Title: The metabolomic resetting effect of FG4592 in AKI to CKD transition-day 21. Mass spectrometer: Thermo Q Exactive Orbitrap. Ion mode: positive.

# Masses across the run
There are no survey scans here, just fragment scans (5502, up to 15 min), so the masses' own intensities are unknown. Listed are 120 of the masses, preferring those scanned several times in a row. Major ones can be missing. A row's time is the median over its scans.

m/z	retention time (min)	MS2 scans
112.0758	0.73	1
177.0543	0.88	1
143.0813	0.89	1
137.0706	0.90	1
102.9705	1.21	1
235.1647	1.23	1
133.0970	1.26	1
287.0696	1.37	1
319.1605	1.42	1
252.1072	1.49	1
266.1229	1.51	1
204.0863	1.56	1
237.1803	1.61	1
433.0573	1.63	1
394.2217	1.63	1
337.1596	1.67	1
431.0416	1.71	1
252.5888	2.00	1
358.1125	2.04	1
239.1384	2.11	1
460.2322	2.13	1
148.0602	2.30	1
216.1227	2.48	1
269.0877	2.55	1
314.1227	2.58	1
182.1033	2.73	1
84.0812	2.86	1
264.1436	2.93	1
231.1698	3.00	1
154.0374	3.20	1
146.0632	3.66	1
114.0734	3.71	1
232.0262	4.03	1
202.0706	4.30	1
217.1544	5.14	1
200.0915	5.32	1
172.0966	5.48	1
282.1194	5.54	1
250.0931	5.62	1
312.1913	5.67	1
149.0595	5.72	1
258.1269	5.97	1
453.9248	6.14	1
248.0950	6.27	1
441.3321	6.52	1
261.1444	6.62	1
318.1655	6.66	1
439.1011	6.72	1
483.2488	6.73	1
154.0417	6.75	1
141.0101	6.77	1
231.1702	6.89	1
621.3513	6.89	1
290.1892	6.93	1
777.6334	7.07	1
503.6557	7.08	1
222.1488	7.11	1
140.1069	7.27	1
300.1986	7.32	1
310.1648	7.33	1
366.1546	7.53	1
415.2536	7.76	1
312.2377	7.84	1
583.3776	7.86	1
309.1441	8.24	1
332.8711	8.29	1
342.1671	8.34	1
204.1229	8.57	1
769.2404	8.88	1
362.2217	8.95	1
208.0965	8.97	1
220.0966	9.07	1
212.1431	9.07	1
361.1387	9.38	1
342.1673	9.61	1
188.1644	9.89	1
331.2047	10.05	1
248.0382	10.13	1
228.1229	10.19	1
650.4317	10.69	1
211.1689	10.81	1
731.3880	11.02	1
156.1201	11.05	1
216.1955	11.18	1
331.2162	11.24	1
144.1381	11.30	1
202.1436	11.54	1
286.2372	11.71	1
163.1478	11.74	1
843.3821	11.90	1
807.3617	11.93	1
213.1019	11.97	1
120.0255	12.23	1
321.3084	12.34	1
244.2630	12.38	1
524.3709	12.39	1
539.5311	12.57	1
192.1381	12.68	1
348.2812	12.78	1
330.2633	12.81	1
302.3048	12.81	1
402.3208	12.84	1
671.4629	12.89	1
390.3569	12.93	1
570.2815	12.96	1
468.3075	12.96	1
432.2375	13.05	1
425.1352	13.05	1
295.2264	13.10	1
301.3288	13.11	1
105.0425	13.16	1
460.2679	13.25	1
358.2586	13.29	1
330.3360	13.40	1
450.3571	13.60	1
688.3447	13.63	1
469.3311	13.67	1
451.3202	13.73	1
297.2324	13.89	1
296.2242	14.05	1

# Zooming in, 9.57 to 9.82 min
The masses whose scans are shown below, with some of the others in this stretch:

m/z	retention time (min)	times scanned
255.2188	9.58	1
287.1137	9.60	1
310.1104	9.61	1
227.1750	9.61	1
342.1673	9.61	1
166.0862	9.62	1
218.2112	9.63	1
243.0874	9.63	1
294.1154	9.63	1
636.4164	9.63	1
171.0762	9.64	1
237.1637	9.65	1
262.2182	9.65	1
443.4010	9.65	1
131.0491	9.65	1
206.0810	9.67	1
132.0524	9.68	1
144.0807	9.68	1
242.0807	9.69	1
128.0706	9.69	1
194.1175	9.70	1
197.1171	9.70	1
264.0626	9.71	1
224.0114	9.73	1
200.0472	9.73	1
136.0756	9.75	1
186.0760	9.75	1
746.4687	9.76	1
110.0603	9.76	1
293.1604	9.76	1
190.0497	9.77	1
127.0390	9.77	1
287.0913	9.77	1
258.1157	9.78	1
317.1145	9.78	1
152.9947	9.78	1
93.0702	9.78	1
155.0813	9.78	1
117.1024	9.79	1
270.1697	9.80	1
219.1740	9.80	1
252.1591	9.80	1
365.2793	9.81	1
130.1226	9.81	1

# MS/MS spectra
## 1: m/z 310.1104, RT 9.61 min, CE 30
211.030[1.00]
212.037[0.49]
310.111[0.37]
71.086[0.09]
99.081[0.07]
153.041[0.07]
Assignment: Ion formula C15H20NO4S+; adduct and structure open. This ion alone may not settle the call. (p = 0.93).
Peak assignments: m/z 310.111 C15H20NO4S+ precursor; m/z 212.037 C9H10NO3S+ (loss of C6H10O); m/z 211.030 C9H9NO3S+•; m/z 99.081 C6H11O+; m/z 71.086 C5H11+

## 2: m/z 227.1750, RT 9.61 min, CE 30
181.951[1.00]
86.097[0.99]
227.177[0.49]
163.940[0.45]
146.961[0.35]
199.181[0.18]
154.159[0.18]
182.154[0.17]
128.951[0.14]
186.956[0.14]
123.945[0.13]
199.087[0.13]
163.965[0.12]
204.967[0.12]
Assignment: Ion C12H23N2O2+, likely [M+H]+ of C12H22N2O2; structure open.

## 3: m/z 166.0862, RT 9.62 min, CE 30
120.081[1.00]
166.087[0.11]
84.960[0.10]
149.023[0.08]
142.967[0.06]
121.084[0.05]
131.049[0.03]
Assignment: Ion formula C9H12NO2+; adduct and structure open. (p = 1.00). Likely class: Carboxylic acids and derivatives.
Peak assignments: m/z 166.087 C9H12NO2+ precursor; m/z 120.081 C8H10N+ (loss of CH2O2)

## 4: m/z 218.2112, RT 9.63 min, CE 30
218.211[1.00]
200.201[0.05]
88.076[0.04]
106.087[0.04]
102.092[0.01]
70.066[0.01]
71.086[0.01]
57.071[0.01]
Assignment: Ion formula C12H28NO2+; adduct and structure open. (p = 1.00). Likely class: Organonitrogen compounds.
Peak assignments: m/z 218.211 C12H28NO2+ precursor; m/z 200.201 C12H26NO+ (loss of H2O); m/z 106.087 C4H12NO2+ (loss of C8H16); m/z 102.092 C5H12NO+ (loss of C7H16O); m/z 88.076 C4H10NO+ (loss of C8H18O); m/z 71.086 C5H11+ (loss of C7H17NO2); m/z 70.066 C4H8N+; m/z 57.071 C4H9+ (loss of C8H19NO2)

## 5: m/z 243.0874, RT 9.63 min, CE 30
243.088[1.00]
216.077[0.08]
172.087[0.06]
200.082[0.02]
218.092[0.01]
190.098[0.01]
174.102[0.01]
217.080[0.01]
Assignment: C12H10N4O2, seen as [M+H]+; assigned to lumichrome, Cc1cc2nc3[nH]c(=O)[nH]c(=O)c3nc2cc1C. (p = 0.95). Likely class: Pteridines and derivatives.
Peak assignments: m/z 243.088 C12H11N4O2+ precursor; m/z 216.077 C11H10N3O2+ (loss of HCN); m/z 200.082 C11H10N3O+ (loss of HNCO); m/z 172.087 C10H10N3+ (loss of C2HNO2)
Structure candidates for C12H10N4O2 [M+H]+, most likely first: lumichrome, Cc1cc2nc3[nH]c(=O)[nH]c(=O)c3nc2cc1C (0.95); none of these (0.05)

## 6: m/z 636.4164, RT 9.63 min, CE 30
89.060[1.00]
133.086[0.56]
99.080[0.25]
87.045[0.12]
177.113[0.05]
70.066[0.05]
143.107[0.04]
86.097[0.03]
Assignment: Ion C28H62NO14+, likely [M+NH4]+ of C28H58O14; structure open. (p = 0.96).
Peak assignments: m/z 177.113 C8H17O4+; m/z 143.107 C8H15O2+; m/z 133.086 C6H13O3+; m/z 99.080 C6H11O+; m/z 89.060 C4H9O2+; m/z 87.045 C4H7O2+

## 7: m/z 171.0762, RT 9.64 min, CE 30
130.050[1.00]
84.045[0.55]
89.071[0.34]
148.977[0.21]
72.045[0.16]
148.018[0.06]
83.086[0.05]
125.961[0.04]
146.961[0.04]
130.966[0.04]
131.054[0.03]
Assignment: Tentatively Aceglutamide, CC(=O)NC(CCC(N)=O)C(=O)O (C7H12N2O4, [M+H-H2O]+). (p = 0.55) The spectrum may be mixed.
Peak assignments: m/z 130.050 C5H8NO3+ (loss of C2H3N); m/z 89.071 C3H9N2O+ (loss of C4H2O2); m/z 84.045 C4H6NO+ (loss of C3H5NO2); m/z 83.086 C6H11+ (loss of CN2O3); m/z 72.045 C3H6NO+ (loss of C4H5NO2)
Structure candidates for C7H12N2O4 [M+H-H2O]+, most likely first: Aceglutamide, CC(=O)NC(CCC(N)=O)C(=O)O (0.55); none of these (0.45)

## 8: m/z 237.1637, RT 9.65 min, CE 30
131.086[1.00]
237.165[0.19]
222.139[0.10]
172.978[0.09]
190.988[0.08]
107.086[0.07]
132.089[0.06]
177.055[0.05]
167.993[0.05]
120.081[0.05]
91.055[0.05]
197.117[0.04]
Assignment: Ion formula probably C18H21+. This spectrum alone may not be enough to confirm it. (p = 0.83).
Peak assignments: m/z 237.165 C18H21+ precursor; m/z 131.086 C10H11+ (loss of C8H10); m/z 107.086 C8H11+ (loss of C10H10); m/z 91.055 C7H7+ (loss of C11H14)
Structure candidates, most likely first: 1,1-bis(3,5-dimethylphenyl)ethanol, Cc1cc(C)cc(C(C)(O)c2cc(C)cc(C)c2)c1 as [M+H-H2O]+ (0.06); 4-[1-(3,4-dimethylphenyl)ethenyl]-1,2-dimethylbenzene, C=C(c1ccc(C)c(C)c1)c1ccc(C)c(C)c1 as [M+H]+ (0.04); 1-[1-(3,5-dimethylphenyl)ethenyl]-3,5-dimethylbenzene, C=C(c1cc(C)cc(C)c1)c1cc(C)cc(C)c1 as [M+H]+ (0.03); none of these (0.87)

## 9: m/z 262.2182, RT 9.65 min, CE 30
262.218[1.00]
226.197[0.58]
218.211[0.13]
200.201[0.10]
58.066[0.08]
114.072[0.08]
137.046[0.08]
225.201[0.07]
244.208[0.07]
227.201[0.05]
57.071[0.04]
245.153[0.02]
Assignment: Losses from the precursor: H2O to 244.208, 2 H2O to 226.197. Fragments with one fitting formula: 58.066 C3H8N+. No confident formula. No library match.

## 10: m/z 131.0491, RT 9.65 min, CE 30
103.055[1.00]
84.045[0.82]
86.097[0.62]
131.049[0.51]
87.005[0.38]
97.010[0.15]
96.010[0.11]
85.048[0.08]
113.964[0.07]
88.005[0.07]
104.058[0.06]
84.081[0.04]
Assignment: Losses from the precursor: CO to 103.055. Fragments with one fitting formula: 103.055 C8H7+. No confident formula. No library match.

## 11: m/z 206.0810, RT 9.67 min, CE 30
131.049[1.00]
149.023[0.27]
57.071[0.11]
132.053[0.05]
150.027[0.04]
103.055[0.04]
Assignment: Ion formula C11H12NO3+; adduct and structure open. (p = 1.00).
Peak assignments: m/z 149.023 C8H5O3+ (loss of C3H7N); m/z 131.049 C9H7O+ (loss of C2H5NO2)

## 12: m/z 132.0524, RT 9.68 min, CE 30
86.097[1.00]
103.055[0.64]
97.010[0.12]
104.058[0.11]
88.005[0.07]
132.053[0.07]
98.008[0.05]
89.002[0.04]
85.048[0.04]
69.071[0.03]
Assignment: No confident formula. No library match. The spectrum may be mixed.

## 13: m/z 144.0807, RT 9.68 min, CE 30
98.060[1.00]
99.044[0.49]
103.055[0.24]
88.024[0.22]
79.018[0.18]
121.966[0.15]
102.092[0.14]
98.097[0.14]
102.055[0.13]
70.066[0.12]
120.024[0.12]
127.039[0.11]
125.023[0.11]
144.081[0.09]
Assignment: Ion formula C10H10N+; adduct and structure open. May be an in-source fragment. Much of the strong signal is not assigned to this ion. The spectrum may be mixed.

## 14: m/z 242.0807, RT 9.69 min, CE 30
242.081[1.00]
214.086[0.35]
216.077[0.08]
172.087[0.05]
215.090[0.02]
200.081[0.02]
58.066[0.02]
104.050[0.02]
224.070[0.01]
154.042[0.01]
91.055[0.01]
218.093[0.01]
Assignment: Ion formula probably C14H12NO3+. (p = 0.81).
Peak assignments: m/z 242.081 C14H12NO3+ precursor; m/z 214.086 C13H12NO2+ (loss of CO); m/z 104.050 C7H6N+ (loss of C7H6O3)
Structure candidates for C14H11NO3 [M+H]+, most likely first: 2-Hydroxy-7-methoxy-9H-carbazole-3-carbaldehyde, COc1ccc2c(c1)[nH]c1cc(O)c(C=O)cc12 (0.12); 2-hydroxy-6-methoxy-9H-carbazole-3-carbaldehyde, COc1ccc2[nH]c3cc(O)c(C=O)cc3c2c1 (0.04); none of these (0.84)

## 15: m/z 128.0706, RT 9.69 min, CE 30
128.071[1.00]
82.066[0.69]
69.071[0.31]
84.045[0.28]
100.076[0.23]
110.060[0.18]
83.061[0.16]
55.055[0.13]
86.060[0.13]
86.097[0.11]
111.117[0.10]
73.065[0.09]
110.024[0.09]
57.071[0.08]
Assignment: Ion formula probably C6H10NO2+. (p = 0.81).
Peak assignments: m/z 128.071 C6H10NO2+ precursor; m/z 110.060 C6H8NO+ (loss of H2O); m/z 100.076 C5H10NO+ (loss of CO); m/z 86.060 C4H8NO+ (loss of C2H2O); m/z 84.045 C4H6NO+ (loss of C2H4O); m/z 82.066 C5H8N+ (loss of CH2O2); m/z 73.065 C4H9O+ (loss of C2HNO); m/z 69.071 C5H9+ (loss of CHNO2); m/z 57.071 C4H9+ (loss of C2HNO2); m/z 55.055 C4H7+ (loss of C2H3NO2)

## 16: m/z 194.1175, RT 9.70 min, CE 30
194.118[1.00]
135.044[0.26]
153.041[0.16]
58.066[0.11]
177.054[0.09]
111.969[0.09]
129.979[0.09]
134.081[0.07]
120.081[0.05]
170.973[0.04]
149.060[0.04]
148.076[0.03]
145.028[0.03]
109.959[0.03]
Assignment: Ion formula C11H16NO2+; adduct and structure open.

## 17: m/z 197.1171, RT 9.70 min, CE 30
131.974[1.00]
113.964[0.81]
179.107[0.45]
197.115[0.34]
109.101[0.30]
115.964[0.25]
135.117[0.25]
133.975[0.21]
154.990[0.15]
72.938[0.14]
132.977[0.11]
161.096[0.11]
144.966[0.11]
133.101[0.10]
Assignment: Ion formula C11H17O3+; adduct and structure open. Much of the strong signal is not assigned to this ion.

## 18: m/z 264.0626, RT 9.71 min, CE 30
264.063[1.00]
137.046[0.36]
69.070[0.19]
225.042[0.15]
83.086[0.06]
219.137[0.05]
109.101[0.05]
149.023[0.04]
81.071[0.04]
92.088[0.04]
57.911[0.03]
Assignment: Ion formula probably C14H11NNaO3+. This ion alone may not settle the call.

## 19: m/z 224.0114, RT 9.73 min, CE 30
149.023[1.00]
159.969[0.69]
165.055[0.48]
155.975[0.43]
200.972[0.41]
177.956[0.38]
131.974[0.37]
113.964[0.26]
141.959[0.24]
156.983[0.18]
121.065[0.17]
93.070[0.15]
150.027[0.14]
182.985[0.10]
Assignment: Reads as inorganic or metal-containing ion. (p = 0.80) The spectrum may be mixed.

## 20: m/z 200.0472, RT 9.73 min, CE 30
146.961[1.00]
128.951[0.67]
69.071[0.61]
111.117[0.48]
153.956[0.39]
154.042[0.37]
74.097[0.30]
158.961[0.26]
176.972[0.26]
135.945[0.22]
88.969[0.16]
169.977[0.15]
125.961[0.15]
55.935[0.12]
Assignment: Ion C9H11ClNO2+, likely [M+H]+ of C9H10ClNO2; structure open. Much of the strong signal is not assigned to this ion. The spectrum may be mixed.

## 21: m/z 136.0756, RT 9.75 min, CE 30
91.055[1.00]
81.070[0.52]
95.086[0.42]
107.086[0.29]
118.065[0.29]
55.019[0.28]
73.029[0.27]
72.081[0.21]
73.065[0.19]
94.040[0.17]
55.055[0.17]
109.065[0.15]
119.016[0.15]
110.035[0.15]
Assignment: Ion formula C8H10NO+; adduct and structure open. (p = 0.96).
Peak assignments: m/z 118.065 C8H8N+ (loss of H2O); m/z 109.065 C7H9O+ (loss of HCN); m/z 91.055 C7H7+ (loss of CH3NO); m/z 81.070 C6H9+ (loss of C2HNO); m/z 55.055 C4H7+ (loss of C4H3NO); m/z 55.019 C3H3O+ (loss of C5H7N)

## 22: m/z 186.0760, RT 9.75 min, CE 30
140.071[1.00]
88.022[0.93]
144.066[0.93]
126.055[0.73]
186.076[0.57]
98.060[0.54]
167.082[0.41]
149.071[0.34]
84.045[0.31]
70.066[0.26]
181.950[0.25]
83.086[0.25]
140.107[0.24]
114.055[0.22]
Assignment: Losses from the precursor: C2H2O to 144.066, CH2O2 to 140.071, C2H4O2 to 126.055. Fragments with one fitting formula: 144.066 C6H10NO3+, 140.071 C7H10NO2+, 126.055 C6H8NO2+, 114.055 C5H8NO2+, 98.060 C5H8NO+, 84.045 C4H6NO+, 83.086 C6H11+, 70.066 C4H8N+. Possible markers: 84.045 (glutamate or glutamine fragment), 70.066 (proline immonium). No confident formula. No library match. The spectrum may be mixed.

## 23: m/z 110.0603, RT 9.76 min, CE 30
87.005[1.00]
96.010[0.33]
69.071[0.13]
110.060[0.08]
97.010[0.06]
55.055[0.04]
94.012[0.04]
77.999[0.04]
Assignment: Ion formula probably C6H8NO+. May be an in-source fragment. Much of the strong signal is not assigned to this ion. The spectrum may be mixed.

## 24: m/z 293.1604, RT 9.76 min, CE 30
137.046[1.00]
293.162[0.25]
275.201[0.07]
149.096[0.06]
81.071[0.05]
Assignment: Tentative formulas, best first: C14H21N4O3+ 0.88. The first would be C14H20N4O3 as [M+H]+. Under C14H21N4O3+: fragments: 149.096 C10H13O+, 137.046 C5H5N4O+, 81.071 C6H9+. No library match.

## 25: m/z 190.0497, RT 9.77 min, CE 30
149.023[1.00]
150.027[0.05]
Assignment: Ion formula probably C10H8NO3+. (p = 0.57).
Peak assignments: m/z 149.023 C8H5O3+ (loss of C2H3N)

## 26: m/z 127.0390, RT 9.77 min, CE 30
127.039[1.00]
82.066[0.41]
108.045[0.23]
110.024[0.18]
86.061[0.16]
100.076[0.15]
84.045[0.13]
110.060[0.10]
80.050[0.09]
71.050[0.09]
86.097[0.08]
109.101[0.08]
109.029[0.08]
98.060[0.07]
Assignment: Fragments with one fitting formula: 109.029 C6H5O2+, 71.050 C4H7O+. No confident formula. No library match. The spectrum may be mixed.

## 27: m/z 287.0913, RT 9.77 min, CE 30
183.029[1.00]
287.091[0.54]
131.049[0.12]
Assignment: Ion C16H15O5+, likely [M+H]+ of C16H14O5; structure open. (p = 0.98).
Peak assignments: m/z 287.091 C16H15O5+ precursor; m/z 183.029 C8H7O5+ (loss of C8H8); m/z 131.049 C9H7O+ (loss of C7H8O4)

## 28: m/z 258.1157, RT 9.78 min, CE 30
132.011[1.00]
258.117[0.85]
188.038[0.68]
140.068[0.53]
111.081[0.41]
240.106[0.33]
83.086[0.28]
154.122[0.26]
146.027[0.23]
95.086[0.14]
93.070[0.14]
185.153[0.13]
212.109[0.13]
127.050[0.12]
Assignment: Ion formula probably C12H20NO3S+. (p = 0.59).
Peak assignments: m/z 258.117 C12H20NO3S+ precursor; m/z 240.106 C12H18NO2S+ (loss of H2O); m/z 188.038 C7H10NO3S+ (loss of C5H10); m/z 154.122 C9H16NO+ (loss of C3H4O2S); m/z 146.027 C5H8NO2S+ (loss of C7H12O); m/z 132.011 C4H6NO2S+ (loss of C8H14O); m/z 111.081 C7H11O+ (loss of C5H9NO2S); m/z 95.086 C7H11+ (loss of C5H9NO3S); m/z 93.070 C7H9+ (loss of C5H11NO3S); m/z 83.086 C6H11+ (loss of C6H9NO3S)

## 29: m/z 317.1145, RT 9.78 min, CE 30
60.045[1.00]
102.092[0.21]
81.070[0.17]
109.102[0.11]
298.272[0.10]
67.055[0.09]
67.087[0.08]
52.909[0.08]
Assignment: Ion formula C16H22KO4+; adduct and structure open. This ion alone may not settle the call. Much of the strong signal is not assigned to this ion.

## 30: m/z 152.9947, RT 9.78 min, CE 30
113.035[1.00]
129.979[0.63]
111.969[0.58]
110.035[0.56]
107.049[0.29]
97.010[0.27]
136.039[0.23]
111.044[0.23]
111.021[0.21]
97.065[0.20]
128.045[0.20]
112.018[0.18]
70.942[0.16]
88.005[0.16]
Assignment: No confident formula. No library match. The spectrum may be mixed.

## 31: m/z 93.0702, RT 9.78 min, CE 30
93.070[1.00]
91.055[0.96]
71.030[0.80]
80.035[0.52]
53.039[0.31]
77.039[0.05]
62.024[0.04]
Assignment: Ion formula probably C7H9+. This spectrum alone may not be enough to confirm it.

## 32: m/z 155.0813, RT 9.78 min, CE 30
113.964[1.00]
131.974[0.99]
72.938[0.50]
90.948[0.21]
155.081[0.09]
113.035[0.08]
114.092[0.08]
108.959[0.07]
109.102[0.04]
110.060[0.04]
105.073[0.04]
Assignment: Reads as inorganic or metal-containing ion. (p = 0.80) The spectrum may be mixed.

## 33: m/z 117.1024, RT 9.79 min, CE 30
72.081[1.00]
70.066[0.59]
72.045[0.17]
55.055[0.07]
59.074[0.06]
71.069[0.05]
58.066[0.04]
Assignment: Ion formula C5H13N2O+; adduct and structure open. (p = 1.00).
Peak assignments: m/z 72.081 C4H10N+ (loss of CH3NO); m/z 72.045 C3H6NO+ (loss of C2H7N); m/z 70.066 C4H8N+ (loss of CH5NO); m/z 55.055 C4H7+ (loss of CH6N2O)

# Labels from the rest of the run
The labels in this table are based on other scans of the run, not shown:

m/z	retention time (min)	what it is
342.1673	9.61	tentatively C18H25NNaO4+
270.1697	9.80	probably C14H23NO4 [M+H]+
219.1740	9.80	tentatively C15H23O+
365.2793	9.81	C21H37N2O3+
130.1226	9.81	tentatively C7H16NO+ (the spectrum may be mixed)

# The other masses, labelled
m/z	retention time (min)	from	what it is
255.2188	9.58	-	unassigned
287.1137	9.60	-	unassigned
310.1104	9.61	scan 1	probably C15H20NO4S+
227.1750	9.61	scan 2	probably C12H22N2O2 [M+H]+
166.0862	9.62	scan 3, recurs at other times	C9H12NO2+ (perhaps background, or a peak's tail)
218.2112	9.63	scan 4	C12H28NO2+, in a PEG-type series, so probably a contaminant
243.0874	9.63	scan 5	lumichrome, C12H10N4O2 [M+H]+
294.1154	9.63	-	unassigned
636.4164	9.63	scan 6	probably C28H58O14 [M+NH4]+
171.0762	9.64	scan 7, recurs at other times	tentatively Aceglutamide, C7H12N2O4 [M+H-H2O]+ (the spectrum may be mixed) (perhaps background, or a peak's tail)
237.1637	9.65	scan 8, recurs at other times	tentatively C18H21+ (perhaps background, or a peak's tail)
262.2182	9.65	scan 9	unassigned
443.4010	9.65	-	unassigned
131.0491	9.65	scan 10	unassigned
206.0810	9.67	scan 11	C11H12NO3+
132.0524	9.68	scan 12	unassigned
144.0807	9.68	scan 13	probably C10H10N+ (the spectrum may be mixed)
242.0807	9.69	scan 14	tentatively C14H12NO3+
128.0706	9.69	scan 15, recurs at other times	tentatively C6H10NO2+ (perhaps background, or a peak's tail)
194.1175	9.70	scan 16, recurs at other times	probably C11H16NO2+ (perhaps background, or a peak's tail)
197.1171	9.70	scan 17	probably C11H17O3+ (the spectrum may be mixed)
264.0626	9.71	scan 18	tentatively C14H11NNaO3+
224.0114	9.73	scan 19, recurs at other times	probably an inorganic or metal-containing ion (perhaps background, or a peak's tail)
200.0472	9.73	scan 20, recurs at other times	probably C9H10ClNO2 [M+H]+ (the spectrum may be mixed) (perhaps background, or a peak's tail)
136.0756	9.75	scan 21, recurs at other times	C8H10NO+ (perhaps background, or a peak's tail)
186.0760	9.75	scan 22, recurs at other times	unassigned (perhaps background, or a peak's tail)
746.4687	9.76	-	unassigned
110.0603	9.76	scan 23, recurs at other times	tentatively C6H8NO+ (the spectrum may be mixed) (perhaps background, or a peak's tail)
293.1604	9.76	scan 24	unassigned
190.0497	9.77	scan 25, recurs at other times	tentatively C10H8NO3+ (perhaps background, or a peak's tail)
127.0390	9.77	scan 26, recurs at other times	unassigned (perhaps background, or a peak's tail)
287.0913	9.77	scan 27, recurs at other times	probably C16H14O5 [M+H]+ (perhaps background, or a peak's tail)
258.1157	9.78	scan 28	tentatively C12H20NO3S+
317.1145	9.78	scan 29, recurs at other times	probably C16H22KO4+ (the spectrum may be mixed) (perhaps background, or a peak's tail)
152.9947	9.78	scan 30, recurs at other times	unassigned (perhaps background, or a peak's tail)
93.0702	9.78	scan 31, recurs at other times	tentatively C7H9+ (perhaps background, or a peak's tail)
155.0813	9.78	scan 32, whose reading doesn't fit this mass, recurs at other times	unassigned (perhaps background, or a peak's tail)
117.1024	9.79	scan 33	C5H13N2O+
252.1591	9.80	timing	probably [M+H-H2O]+ of the molecule that gives 270.1697 (C14H23NO4)

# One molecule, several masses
- At 9.80 min, 2 masses probably come from one molecule, C14H23NO4: 270.1697 [M+H]+ and 252.1591 [M+H-H2O]+.